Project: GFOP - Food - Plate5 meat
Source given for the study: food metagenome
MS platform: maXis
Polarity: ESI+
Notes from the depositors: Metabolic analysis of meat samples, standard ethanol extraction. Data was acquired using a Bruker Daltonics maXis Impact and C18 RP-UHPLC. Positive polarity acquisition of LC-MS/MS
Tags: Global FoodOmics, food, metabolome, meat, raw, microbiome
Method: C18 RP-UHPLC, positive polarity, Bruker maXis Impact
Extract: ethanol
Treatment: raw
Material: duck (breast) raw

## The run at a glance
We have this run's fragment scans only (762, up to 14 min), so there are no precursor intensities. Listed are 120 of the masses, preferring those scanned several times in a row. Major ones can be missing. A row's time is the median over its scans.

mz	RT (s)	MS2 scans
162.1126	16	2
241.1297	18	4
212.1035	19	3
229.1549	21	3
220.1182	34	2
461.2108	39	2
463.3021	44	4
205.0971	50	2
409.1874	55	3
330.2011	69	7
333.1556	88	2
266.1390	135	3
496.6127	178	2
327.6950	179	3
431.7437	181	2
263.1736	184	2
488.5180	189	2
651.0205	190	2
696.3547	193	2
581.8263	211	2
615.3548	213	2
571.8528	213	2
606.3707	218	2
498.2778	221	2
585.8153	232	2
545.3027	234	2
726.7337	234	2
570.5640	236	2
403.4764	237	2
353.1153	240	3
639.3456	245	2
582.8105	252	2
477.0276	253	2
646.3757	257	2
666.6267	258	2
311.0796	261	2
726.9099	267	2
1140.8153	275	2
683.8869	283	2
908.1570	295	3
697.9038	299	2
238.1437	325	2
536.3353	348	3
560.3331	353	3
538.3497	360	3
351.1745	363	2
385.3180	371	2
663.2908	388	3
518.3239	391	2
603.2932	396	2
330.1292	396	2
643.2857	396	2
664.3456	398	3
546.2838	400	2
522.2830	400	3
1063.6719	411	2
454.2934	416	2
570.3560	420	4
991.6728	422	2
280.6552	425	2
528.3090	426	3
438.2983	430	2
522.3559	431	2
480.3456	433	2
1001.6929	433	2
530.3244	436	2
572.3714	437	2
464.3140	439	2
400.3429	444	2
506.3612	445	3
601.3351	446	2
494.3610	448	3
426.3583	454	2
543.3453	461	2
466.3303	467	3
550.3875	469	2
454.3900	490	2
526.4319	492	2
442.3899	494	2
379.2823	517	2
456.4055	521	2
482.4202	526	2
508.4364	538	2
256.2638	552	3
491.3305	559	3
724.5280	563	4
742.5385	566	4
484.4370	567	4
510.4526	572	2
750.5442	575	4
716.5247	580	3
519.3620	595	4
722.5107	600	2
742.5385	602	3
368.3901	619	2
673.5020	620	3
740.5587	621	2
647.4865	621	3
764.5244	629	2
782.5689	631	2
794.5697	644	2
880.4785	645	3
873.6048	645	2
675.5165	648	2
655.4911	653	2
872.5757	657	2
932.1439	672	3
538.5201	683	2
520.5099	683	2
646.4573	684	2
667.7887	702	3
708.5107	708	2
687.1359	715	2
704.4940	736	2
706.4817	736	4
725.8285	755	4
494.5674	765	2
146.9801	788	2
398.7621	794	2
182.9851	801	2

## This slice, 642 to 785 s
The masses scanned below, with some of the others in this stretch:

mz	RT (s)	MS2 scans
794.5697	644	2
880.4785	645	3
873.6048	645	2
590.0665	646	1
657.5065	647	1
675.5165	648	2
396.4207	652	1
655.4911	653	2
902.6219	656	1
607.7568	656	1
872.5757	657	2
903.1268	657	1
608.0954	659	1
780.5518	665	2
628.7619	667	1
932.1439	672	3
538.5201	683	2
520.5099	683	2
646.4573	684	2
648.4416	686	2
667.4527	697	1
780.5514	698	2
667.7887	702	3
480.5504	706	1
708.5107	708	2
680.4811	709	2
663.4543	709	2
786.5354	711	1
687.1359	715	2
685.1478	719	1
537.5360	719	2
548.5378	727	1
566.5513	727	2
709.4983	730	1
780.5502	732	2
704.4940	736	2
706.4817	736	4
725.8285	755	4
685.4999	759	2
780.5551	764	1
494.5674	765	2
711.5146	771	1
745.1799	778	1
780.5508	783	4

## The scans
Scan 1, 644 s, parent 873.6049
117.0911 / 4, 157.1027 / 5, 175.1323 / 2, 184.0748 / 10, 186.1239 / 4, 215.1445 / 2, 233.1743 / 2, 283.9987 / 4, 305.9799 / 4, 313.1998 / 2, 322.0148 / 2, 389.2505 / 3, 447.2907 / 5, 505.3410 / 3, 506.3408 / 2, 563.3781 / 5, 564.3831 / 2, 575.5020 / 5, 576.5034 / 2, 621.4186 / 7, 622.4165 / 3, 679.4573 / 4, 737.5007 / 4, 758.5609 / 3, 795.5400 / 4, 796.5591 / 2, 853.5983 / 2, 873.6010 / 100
Mass differences fit HF to 853.5983. By mass alone: 117.0911 C6H13O2+.

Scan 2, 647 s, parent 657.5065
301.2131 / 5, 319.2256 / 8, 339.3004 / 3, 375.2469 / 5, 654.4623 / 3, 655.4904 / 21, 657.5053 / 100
Ion formula C39H70NaO6+; adduct and structure open.

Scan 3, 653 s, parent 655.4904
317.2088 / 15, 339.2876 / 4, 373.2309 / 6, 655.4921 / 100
Tentative composition C39H68NaO6+.
Annotated peaks: 317.2088 = C18H30NaO3+; 339.2876 = C19H40NaO3+; 655.4921 = precursor

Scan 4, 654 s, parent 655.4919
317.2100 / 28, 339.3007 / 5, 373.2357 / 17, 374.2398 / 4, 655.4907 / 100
Tentative composition C39H68NaO6+.
Annotated peaks: 317.2100 = C20H29O3+; 373.2357 = C21H34NaO4+; 655.4907 = precursor

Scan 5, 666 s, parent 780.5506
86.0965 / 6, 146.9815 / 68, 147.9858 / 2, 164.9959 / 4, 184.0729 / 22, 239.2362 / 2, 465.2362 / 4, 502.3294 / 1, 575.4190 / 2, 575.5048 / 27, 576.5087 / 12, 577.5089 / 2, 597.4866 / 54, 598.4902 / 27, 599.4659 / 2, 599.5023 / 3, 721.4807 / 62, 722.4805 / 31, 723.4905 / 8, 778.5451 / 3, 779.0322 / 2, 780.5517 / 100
A weak lead: PC 34:2, C42H80NO8P, [M+Na]+. Estimated probability 0.61.
Annotated peaks: 86.0965 = C5H12N+; 146.9815 = C2H5NaO4P+; 465.2362 = C23H39NaO6P+; 575.5048 = C37H67O4+; 723.4905 = C39H73NaO8P+ loss of C3H7N

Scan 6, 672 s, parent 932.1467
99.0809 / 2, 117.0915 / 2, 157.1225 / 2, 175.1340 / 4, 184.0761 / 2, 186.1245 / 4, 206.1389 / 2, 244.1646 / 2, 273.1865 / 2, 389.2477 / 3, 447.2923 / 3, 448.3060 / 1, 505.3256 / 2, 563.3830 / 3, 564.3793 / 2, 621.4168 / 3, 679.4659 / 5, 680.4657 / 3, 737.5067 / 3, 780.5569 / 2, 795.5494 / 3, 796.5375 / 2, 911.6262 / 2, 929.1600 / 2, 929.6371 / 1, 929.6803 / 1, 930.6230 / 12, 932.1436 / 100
By mass alone: 157.1225 C9H17O2+, 117.0915 C6H13O2+, 99.0809 C6H11O+.

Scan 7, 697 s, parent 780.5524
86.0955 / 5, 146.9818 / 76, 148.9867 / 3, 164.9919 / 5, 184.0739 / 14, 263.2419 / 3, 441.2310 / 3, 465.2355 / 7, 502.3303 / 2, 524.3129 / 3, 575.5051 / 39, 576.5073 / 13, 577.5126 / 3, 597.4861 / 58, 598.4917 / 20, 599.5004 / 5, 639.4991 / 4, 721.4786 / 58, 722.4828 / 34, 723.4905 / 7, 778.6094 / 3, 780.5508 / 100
A weak lead: PC 34:2, C42H80NO8P, [M+Na]+. Estimated probability 0.61.
Annotated peaks: 86.0955 = C5H12N+; 146.9818 = C2H5NaO4P+; 164.9919 = C2H7NaO5P+; 575.5051 = C37H67O4+; 599.5004 = C37H68NaO4+; 639.4991 = C41H67O5+; 721.4786 = C39H71NaO8P+ loss of C3H9N; 722.4828 = C39H72NaO8P+•; 723.4905 = C39H73NaO8P+ loss of C3H7N; 780.5508 = precursor

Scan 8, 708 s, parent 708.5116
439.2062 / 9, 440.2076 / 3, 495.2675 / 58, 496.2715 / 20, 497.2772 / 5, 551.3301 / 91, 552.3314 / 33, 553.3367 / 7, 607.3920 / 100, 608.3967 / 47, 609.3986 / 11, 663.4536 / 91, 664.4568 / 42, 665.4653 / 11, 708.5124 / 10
Candidate ion formulas, none certain: C44H71NO4P+, score 0.11. Mass differences fit C2H7N to 663.4536.

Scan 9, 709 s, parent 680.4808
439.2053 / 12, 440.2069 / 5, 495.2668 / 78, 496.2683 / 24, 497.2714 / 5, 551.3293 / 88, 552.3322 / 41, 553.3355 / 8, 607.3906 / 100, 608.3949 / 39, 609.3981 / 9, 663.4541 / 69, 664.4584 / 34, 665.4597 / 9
Likely Tris(2,4-di-tert-butylphenyl)phosphate, CC(C)(C)c1ccc(OP(=O)(Oc2ccc(C(C)(C)C)cc2C(C)(C)C)Oc2ccc(C(C)(C)C)cc2C(C)(C)C)c(C(C)(C)C)c1 (C42H63O4P, [M+NH4]+). Estimated probability 0.80. Likely class: Organic phosphoric acids and derivatives.
Candidates for C42H63O4P [M+NH4]+, with the chance of each: 80% Tris(2,4-di-tert-butylphenyl)phosphate, CC(C)(C)c1ccc(OP(=O)(Oc2ccc(C(C)(C)C)cc2C(C)(C)C)Oc2ccc(C(C)(C)C)cc2C(C)(C)C)c(C(C)(C)C)c1; 20% not listed
Annotated peaks: 495.2668 = C30H40O4P+; 551.3293 = C34H48O4P+; 607.3906 = C38H56O4P+ loss of C4H11N; 663.4541 = C42H64O4P+ loss of NH3

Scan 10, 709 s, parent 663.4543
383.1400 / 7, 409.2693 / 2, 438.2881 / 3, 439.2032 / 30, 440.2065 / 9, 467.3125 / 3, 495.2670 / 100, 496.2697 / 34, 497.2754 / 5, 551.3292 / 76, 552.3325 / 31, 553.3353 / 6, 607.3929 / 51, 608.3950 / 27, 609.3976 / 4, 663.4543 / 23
Appears at about the same time as scan 9, and together they fit one molecule, C42H63O4P, as [M+NH4]+ there and [M+H]+ here. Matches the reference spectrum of Tris(2,4-di-tert-butylphenyl)phosphate. Formula C42H63O4P, ion [M+H]+, structure CC(C)(C)c1ccc(OP(=O)(Oc2ccc(C(C)(C)C)cc2C(C)(C)C)Oc2ccc(C(C)(C)C)cc2C(C)(C)C)c(C(C)(C)C)c1. (Organic acids and derivatives > Organic phosphoric acids and derivatives).
Annotated peaks: 383.1400 = C22H24O4P+; 439.2032 = C26H32O4P+; 495.2670 = C30H40O4P+; 551.3292 = C34H48O4P+; 607.3929 = C38H56O4P+ loss of C4H8; 663.4543 = precursor

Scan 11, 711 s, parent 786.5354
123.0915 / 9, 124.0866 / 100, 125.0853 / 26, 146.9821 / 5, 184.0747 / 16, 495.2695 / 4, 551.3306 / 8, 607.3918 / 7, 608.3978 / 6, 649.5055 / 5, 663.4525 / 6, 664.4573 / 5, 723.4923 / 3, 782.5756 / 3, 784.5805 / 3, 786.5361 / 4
By mass alone: 124.0866 C6H10N3+, 123.0915 C7H11N2+.

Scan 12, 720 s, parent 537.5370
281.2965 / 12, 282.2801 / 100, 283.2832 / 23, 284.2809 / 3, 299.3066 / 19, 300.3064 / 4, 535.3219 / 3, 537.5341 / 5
Tentatively N-[2-(hexadecanoylamino)ethyl]hexadecanamide, CCCCCCCCCCCCCCCC(=O)NCCNC(=O)CCCCCCCCCCCCCCC or a related isomer (C34H68N2O2, [M+H]+). Estimated probability 0.68. Likely class: Fatty Acyls.
Annotated peaks: 282.2801 = C18H36NO+; 299.3066 = C18H39N2O+; 537.5341 = precursor

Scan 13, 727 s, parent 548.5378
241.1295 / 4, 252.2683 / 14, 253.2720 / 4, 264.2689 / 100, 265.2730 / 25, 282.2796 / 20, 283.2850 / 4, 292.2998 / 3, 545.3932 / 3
Probably Cer 36:1;O2, C36H71NO3, as [M+H-H2O]+. Estimated probability 0.75.
Annotated peaks: 252.2683 = C17H34N+; 264.2689 = C18H34N+; 282.2796 = C18H36NO+

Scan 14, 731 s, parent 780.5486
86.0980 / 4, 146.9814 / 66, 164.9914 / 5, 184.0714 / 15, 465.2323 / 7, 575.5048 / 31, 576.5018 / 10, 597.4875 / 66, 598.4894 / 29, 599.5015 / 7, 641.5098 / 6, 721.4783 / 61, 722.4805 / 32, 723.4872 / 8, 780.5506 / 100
A weak lead: PC 34:2, C42H80NO8P, [M+Na]+. Estimated probability 0.61.
Annotated peaks: 146.9814 = C2H5NaO4P+; 164.9914 = C2H7NaO5P+; 575.5048 = C37H67O4+; 721.4783 = C39H71NaO8P+ loss of C3H9N; 780.5506 = precursor

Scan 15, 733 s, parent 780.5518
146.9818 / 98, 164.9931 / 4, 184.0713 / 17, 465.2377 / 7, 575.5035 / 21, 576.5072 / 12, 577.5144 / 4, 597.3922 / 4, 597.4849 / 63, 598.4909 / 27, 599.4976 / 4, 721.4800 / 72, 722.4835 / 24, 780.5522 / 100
A weak lead: PC 34:2, C42H80NO8P, [M+Na]+. Estimated probability 0.61.
Annotated peaks: 146.9818 = C2H5NaO4P+; 465.2377 = C23H39NaO6P+; 575.5035 = C37H67O4+; 577.5144 = C35H70NaO4+; 597.3922 = C33H58O7P+; 721.4800 = C39H71NaO8P+ loss of C3H9N; 780.5522 = precursor

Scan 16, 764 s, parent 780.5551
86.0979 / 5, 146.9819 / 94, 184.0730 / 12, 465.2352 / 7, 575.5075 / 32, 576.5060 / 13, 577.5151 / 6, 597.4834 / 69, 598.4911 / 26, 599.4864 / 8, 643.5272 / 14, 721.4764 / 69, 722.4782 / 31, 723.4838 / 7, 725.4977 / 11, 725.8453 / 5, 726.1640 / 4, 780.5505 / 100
A weak lead: PC 34:2, C42H80NO8P, [M+Na]+. Estimated probability 0.60.
Annotated peaks: 146.9819 = C2H5NaO4P+; 575.5075 = C40H65NO+•; 577.5151 = C35H70NaO4+; 598.4911 = C33H70NNaO4P+; 721.4764 = C39H71NaO8P+ loss of C3H9N; 780.5505 = precursor

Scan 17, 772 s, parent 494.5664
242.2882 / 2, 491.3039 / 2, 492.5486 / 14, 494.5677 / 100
Tentative composition C34H72N+.

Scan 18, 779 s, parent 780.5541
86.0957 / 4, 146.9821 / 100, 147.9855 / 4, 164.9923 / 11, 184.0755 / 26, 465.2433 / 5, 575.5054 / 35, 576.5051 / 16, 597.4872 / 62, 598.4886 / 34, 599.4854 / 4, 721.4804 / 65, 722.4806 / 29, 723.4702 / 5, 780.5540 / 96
A weak lead: PC 34:2, C42H80NO8P, [M+Na]+. Estimated probability 0.61.
Annotated peaks: 146.9821 = C2H5NaO4P+; 164.9923 = C2H7NaO5P+; 184.0755 = C12H10NO+; 721.4804 = C39H71NaO8P+ loss of C3H9N; 780.5540 = precursor

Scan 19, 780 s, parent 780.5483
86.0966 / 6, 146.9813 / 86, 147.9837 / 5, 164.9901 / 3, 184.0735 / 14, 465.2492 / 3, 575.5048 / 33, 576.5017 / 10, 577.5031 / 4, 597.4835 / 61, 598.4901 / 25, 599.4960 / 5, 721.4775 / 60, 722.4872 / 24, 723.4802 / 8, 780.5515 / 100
A weak lead: PC 34:2, C42H80NO8P, [M+Na]+. Estimated probability 0.61.
Annotated peaks: 86.0966 = C5H12N+; 146.9813 = C2H5NaO4P+; 575.5048 = C37H67O4+; 721.4775 = C39H71NaO8P+ loss of C3H9N; 722.4872 = C39H72NaO8P+•; 780.5515 = precursor

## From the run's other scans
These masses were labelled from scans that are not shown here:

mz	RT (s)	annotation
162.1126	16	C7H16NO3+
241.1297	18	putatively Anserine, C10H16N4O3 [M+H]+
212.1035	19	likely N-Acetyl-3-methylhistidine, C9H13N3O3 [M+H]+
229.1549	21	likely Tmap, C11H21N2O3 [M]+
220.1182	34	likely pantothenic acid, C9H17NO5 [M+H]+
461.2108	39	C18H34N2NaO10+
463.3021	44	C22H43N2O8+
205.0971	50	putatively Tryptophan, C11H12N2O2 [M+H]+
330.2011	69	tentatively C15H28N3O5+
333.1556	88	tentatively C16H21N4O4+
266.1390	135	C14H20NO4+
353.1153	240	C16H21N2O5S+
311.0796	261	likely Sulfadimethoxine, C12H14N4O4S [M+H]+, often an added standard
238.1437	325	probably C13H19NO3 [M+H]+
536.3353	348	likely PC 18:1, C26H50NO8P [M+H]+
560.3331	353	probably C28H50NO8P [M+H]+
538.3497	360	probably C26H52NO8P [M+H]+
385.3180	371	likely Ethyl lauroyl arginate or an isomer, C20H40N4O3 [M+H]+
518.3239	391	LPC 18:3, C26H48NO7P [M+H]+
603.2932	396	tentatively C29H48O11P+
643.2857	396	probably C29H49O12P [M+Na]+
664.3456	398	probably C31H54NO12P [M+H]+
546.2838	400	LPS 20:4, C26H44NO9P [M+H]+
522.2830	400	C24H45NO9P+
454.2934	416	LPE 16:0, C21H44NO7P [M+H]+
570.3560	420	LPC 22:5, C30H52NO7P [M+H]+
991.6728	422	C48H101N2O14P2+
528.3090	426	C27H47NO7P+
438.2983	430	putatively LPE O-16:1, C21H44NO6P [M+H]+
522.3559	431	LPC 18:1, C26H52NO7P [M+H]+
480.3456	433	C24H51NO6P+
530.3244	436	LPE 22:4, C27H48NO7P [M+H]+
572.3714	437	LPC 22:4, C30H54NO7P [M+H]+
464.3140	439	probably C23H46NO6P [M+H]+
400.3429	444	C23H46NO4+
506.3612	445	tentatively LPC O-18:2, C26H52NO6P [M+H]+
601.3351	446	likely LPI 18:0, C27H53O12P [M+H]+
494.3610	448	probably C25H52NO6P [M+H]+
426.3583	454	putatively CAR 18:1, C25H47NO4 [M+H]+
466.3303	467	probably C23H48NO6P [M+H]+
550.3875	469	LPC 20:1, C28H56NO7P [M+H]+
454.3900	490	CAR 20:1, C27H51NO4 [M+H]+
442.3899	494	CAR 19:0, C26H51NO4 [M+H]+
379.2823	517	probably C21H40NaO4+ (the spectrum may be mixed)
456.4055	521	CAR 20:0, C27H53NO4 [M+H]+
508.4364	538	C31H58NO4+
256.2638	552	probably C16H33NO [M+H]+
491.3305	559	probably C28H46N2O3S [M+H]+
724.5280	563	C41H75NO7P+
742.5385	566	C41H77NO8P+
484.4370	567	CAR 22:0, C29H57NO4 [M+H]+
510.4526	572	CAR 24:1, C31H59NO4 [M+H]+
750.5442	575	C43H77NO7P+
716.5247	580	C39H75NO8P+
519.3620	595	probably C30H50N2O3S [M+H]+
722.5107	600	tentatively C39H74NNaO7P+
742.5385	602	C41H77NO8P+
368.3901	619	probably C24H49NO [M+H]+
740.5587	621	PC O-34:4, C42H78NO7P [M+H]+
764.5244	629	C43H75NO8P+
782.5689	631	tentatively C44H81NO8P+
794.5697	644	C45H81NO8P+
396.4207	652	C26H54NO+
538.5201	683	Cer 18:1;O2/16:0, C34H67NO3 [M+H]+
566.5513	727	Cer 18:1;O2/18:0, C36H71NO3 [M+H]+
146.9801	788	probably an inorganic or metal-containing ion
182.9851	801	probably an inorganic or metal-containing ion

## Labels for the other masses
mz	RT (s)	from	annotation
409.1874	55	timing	probably [2M+H]+ of the molecule that gives 205.0971 (putatively Tryptophan)
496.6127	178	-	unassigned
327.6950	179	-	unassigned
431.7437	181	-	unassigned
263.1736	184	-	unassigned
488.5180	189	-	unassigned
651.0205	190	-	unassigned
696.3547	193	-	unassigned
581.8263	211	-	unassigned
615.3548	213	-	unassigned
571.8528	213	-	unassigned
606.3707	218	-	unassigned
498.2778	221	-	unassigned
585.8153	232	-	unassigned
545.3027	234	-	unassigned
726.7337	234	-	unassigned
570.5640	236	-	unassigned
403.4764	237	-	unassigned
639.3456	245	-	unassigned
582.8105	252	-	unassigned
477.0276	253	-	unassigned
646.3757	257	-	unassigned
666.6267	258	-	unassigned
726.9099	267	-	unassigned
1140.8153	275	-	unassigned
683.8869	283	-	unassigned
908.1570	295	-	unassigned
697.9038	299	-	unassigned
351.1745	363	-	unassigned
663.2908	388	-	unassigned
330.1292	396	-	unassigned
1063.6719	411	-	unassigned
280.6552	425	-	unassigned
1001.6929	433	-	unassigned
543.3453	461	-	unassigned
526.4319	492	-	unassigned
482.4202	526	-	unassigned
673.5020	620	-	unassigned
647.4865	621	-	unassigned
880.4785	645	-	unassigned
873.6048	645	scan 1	unassigned
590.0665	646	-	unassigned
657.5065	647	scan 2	probably C39H70NaO6+
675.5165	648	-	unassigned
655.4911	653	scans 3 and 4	tentatively C39H68NaO6+
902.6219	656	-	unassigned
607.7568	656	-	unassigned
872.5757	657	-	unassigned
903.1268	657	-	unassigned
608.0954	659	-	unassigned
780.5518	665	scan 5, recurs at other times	tentatively PC 34:2, C42H80NO8P [M+Na]+ (perhaps background, or a peak's tail)
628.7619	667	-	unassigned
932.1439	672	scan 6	unassigned
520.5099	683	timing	probably [M+H-H2O]+ of the molecule that gives 538.5201 (Cer 18:1;O2/16:0)
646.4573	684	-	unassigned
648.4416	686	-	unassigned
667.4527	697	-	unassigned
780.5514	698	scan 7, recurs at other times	tentatively PC 34:2, C42H80NO8P [M+Na]+ (perhaps background, or a peak's tail)
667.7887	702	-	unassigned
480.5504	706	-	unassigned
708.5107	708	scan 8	unassigned
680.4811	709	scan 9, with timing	probably [M+NH4]+ of the molecule that gives 663.4543 (putatively Tris(2,4-di-tert-butylphenyl)phosphate), usually a lab contaminant
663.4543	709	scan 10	putatively Tris(2,4-di-tert-butylphenyl)phosphate, C42H63O4P [M+H]+, usually a lab contaminant
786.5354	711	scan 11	unassigned
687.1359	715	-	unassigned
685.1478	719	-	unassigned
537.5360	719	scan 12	tentatively N-[2-(hexadecanoylamino)ethyl]hexadecanamide or an isomer, C34H68N2O2 [M+H]+, usually a lab contaminant
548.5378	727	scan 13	likely Cer 36:1;O2, C36H71NO3 [M+H-H2O]+
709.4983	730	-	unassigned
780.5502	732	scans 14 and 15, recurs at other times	tentatively PC 34:2, C42H80NO8P [M+Na]+ (perhaps background, or a peak's tail)
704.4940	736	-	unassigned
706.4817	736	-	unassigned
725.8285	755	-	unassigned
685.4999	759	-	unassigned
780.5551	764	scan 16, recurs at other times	tentatively PC 34:2, C42H80NO8P [M+Na]+ (perhaps background, or a peak's tail)
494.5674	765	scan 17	tentatively C34H72N+
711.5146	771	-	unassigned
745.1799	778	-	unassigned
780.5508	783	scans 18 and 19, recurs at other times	tentatively PC 34:2, C42H80NO8P [M+Na]+ (perhaps background, or a peak's tail)
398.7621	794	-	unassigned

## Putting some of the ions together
- At 50 s, 2 masses probably come from one molecule, putatively Tryptophan (C11H12N2O2): 205.0971 [M+H]+ and 409.1874 [2M+H]+.
- At 683 s, 2 masses probably come from one molecule, Cer 18:1;O2/16:0 (C34H67NO3): 538.5201 [M+H]+ and 520.5099 [M+H-H2O]+.
- At 709 s, 2 masses probably come from one molecule, putatively Tris(2,4-di-tert-butylphenyl)phosphate (C42H63O4P), usually a lab contaminant: 663.4543 [M+H]+ and 680.4811 [M+NH4]+.